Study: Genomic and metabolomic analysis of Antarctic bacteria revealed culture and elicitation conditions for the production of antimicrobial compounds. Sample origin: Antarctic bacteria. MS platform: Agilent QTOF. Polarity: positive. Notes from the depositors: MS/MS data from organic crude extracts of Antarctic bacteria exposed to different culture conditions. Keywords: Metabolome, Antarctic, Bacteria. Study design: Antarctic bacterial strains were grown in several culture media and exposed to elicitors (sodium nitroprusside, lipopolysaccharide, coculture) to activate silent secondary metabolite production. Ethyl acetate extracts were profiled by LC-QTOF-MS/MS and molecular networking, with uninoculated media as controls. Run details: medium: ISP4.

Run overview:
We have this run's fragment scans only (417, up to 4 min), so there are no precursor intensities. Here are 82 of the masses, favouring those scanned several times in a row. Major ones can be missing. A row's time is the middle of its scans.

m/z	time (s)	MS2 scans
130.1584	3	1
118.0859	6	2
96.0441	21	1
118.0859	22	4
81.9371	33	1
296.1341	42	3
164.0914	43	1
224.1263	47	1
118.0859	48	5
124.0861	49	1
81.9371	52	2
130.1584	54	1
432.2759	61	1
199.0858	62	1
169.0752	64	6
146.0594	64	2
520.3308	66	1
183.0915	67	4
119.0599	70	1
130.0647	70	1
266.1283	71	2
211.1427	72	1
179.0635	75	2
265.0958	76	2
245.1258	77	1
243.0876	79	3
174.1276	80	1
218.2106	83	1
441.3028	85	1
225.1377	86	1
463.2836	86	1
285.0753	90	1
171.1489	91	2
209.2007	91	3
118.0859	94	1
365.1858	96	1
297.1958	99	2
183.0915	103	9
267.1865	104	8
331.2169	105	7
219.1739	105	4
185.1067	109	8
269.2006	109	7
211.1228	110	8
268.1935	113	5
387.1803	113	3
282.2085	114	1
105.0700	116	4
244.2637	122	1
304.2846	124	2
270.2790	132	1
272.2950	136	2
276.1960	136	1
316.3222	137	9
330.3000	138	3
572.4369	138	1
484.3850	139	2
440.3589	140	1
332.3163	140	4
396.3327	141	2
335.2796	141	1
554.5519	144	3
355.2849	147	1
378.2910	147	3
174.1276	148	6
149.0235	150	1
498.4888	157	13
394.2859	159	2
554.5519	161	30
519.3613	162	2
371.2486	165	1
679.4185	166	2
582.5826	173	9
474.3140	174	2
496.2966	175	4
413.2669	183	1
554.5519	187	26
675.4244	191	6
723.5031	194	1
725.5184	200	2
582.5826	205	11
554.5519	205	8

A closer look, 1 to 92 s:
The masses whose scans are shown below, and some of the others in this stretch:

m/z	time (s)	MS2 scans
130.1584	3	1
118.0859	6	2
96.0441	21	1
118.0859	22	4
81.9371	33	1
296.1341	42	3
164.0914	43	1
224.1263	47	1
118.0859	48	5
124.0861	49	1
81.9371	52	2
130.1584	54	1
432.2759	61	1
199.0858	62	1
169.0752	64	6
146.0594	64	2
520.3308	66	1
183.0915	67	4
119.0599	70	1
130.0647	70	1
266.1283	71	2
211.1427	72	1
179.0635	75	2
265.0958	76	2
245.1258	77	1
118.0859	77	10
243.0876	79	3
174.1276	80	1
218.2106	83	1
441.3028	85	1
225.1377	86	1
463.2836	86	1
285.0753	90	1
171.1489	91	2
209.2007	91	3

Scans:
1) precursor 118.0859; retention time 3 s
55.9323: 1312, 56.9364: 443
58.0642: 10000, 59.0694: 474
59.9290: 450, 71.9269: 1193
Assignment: Ion formula C5H12NO2+; adduct and structure open. Confidence 0.97. Likely class: Carboxylic acids and derivatives.

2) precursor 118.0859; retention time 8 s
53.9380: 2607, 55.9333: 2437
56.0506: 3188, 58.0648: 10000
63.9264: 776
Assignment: Ion formula C5H12NO2+; adduct and structure open. Confidence 0.92.

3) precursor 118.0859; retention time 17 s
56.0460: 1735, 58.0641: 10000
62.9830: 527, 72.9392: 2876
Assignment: Ion formula C5H12NO2+; adduct and structure open. Confidence 1.00.

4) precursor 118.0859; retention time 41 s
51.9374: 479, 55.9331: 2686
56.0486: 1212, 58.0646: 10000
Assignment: Ion formula C5H12NO2+; adduct and structure open. Confidence 0.92.

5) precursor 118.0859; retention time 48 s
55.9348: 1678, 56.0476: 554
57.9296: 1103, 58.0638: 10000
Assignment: Ion formula C5H12NO2+; adduct and structure open. Confidence 1.00.

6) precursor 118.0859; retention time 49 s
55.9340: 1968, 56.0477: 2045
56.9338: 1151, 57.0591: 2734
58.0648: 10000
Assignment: Ion formula C5H12NO2+; adduct and structure open. Confidence 1.00.

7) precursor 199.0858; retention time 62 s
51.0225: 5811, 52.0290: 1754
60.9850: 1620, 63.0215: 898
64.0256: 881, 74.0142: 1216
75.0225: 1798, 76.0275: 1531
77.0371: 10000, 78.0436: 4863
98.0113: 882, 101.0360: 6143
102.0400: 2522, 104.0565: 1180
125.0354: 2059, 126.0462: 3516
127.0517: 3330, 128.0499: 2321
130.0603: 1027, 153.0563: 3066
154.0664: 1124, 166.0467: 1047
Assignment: Ion formula C12H11N2O+; adduct and structure open. This ion alone may not settle the call. Confidence 0.94.

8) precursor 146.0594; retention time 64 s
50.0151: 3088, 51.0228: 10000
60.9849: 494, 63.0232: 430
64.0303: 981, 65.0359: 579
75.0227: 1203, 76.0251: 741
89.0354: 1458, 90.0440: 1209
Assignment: Ion formula C9H8NO+; adduct and structure open. Confidence 0.98.

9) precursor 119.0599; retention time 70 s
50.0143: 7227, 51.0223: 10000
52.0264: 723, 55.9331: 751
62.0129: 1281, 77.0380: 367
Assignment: Likely formula C7H6N2 ([M+H]+, ion C7H7N2+). Confidence 0.85.

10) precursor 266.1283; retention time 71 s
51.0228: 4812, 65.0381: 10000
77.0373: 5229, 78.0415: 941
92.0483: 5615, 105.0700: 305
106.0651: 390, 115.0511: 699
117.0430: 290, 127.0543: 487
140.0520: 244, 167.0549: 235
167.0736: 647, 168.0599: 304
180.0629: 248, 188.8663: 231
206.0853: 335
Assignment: Likely formula C16H15N3O ([M+H]+, ion C16H16N3O+). Confidence 0.73.

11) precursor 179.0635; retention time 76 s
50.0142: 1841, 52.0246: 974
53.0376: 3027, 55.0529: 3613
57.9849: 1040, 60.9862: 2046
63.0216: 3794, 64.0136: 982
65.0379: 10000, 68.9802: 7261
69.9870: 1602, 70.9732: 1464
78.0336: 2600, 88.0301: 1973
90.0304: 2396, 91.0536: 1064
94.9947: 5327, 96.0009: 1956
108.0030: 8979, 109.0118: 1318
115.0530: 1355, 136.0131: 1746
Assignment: Likely formula C9H10N2S ([M+H]+, ion C9H11N2S+). Confidence 0.92.

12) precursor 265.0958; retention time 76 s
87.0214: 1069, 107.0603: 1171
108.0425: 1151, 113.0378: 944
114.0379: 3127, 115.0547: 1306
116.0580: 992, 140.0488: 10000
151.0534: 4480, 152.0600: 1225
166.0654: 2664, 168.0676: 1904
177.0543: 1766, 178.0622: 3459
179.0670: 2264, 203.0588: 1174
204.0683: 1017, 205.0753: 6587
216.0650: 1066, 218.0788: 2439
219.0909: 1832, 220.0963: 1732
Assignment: Fragment formulas: 219.0909 C15H11N2+, 205.0753 C14H9N2+, 166.0654 C12H8N+, 151.0534 C12H7+, 140.0488 C10H6N+, 115.0547 C9H7+. Likely formula C16H12N2O2 ([M+H]+, ion C16H13N2O2+). Confidence 0.93.
Chance of each structure for C16H12N2O2 [M+H]+: Perlolyrine, OCc1ccc(-c2nccc3c2[nH]c2ccccc23)o1, p=21%; 2-(1H-indolizino[8,7-b]indol-2-yl)acetic acid, O=C(O)CC1=Cn2ccc3c4ccccc4nc-3c2C1, p=7%; [2-(9H-pyrido[3,4-b]indol-1-yl)furan-3-yl]methanol, OCc1ccoc1-c1nccc2c1[nH]c1ccccc12, p=3%; other, p=69%

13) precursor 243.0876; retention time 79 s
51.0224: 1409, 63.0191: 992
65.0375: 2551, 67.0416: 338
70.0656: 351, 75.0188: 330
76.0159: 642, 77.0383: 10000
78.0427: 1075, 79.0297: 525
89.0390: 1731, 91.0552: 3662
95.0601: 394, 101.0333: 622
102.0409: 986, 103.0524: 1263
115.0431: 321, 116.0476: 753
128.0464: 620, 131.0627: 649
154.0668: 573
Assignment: Level 3: C12H10N4O2 | [M+H]+ | lumichrome or isomer | Cc1cc2nc3[nH]c(=O)[nH]c(=O)c3nc2cc1C. Compound class: Organoheterocyclic compounds / Pteridines and derivatives.

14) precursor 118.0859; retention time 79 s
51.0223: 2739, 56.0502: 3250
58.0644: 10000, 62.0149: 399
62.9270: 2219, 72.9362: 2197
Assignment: Assigned ions: 58.0644 C3H8N+, 56.0502 C3H6N+, 51.0223 C4H3+. Ion formula C5H12NO2+; adduct and structure open. Confidence 0.91.

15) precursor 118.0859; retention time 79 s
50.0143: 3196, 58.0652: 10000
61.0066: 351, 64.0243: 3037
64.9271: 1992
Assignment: Ion formula C5H12NO2+; adduct and structure open. Confidence 0.92.

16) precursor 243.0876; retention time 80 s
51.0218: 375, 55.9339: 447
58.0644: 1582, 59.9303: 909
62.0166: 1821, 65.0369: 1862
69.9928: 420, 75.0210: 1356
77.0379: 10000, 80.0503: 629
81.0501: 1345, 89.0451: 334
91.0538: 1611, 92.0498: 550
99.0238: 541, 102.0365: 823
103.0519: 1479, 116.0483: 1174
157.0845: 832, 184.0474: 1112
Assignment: Peaks explained: 116.0483 C8H6N+, 92.0498 C6H6N+, 91.0538 C7H7+, 80.0503 C5H6N+, 77.0379 C6H5+, 65.0369 C5H5+. C12H10N4O2, seen as [M+H]+; assigned to lumichrome, Cc1cc2nc3[nH]c(=O)[nH]c(=O)c3nc2cc1C. Confidence 0.91. Likely class: Pteridines and derivatives.
Chance of each structure for C12H10N4O2 [M+H]+: lumichrome, Cc1cc2nc3[nH]c(=O)[nH]c(=O)c3nc2cc1C, p=91%; other, p=9%

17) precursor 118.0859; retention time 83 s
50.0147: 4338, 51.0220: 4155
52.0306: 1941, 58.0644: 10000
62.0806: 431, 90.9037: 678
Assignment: Ion formula C5H12NO2+; adduct and structure open. Confidence 0.96.

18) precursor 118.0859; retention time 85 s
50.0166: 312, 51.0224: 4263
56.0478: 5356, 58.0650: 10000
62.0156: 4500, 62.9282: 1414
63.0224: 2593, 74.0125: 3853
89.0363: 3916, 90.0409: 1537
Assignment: Assigned ions: 58.0650 C3H8N+, 56.0478 C3H6N+, 51.0224 C4H3+. Ion formula C5H12NO2+; adduct and structure open. Confidence 0.95.

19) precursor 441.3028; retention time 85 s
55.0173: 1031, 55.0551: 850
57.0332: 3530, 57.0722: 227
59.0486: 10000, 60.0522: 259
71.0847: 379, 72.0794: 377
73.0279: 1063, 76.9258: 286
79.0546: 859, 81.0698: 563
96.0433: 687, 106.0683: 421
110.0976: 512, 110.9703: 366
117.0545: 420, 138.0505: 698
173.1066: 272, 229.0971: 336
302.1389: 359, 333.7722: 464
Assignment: Best ion formula, uncertain: C21H45O9+. Confidence 0.57.
Chance of each structure for C21H44O9 [M+H]+: CC(O)COC(C)COC(CO)COC(C)COC(C)COC(C)COC(C)CO (in silico), p=9%; CC(O)COC(C)COC(C)COC(C)COC(C)COC(C)COCC(O)CO, p=3%; other, p=88%

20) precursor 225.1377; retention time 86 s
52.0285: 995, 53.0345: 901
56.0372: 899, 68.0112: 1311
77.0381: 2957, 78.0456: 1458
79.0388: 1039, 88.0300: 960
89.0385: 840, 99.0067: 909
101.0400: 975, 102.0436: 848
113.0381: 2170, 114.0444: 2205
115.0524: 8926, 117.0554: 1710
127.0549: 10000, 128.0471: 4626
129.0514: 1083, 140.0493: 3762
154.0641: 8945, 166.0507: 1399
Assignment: Likely formula C15H16N2 ([M+H]+, ion C15H17N2+). Confidence 0.81.
Chance of each structure for C15H16N2 [M+H]+: 1-butyl-9H-pyrido[3,4-b]indole, CCCCc1nccc2c1[nH]c1ccccc12, p=23%; 1-(2-methylpropyl)-9H-pyrido[3,4-b]indole, CC(C)Cc1nccc2c1[nH]c1ccccc12, p=17%; other, p=60%

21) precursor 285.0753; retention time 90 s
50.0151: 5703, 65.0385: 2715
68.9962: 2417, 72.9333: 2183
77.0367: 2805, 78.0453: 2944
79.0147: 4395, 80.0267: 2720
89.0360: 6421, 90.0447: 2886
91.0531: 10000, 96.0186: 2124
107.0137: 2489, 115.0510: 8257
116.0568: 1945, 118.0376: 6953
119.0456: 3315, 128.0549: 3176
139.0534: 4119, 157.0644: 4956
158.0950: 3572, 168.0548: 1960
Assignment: Ion formula C16H13O5+; adduct and structure open. Much of the strong signal is not assigned to this ion.

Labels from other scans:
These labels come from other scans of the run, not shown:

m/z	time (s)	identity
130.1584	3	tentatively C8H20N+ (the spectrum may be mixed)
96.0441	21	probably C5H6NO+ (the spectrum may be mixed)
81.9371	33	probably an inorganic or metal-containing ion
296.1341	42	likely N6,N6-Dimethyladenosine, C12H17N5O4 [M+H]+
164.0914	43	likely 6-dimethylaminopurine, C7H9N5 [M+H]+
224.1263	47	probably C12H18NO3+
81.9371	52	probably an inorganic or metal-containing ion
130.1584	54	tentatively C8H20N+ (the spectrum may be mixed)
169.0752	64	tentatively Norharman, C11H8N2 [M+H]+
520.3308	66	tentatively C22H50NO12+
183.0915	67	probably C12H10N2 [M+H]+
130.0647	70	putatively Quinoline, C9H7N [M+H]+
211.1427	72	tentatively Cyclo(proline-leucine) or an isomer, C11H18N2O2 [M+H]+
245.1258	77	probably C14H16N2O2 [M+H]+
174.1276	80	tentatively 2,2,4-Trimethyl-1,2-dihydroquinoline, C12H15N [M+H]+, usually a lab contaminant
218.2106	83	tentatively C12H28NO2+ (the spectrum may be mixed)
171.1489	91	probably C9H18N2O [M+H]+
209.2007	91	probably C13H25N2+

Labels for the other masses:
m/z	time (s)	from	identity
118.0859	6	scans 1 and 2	C5H12NO2+
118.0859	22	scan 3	C5H12NO2+
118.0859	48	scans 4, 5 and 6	C5H12NO2+
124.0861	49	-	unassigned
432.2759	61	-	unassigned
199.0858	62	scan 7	probably C12H11N2O+
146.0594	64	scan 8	C9H8NO+
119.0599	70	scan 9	probably C7H6N2 [M+H]+
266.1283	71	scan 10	probably C16H15N3O [M+H]+
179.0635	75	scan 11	probably C9H10N2S [M+H]+
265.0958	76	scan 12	probably C16H12N2O2 [M+H]+
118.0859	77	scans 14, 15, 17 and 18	C5H12NO2+
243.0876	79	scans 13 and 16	lumichrome, C12H10N4O2 [M+H]+
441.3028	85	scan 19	tentatively C21H45O9+
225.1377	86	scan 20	probably C15H16N2 [M+H]+
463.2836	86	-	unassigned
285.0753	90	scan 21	probably C16H13O5+ (the spectrum may be mixed)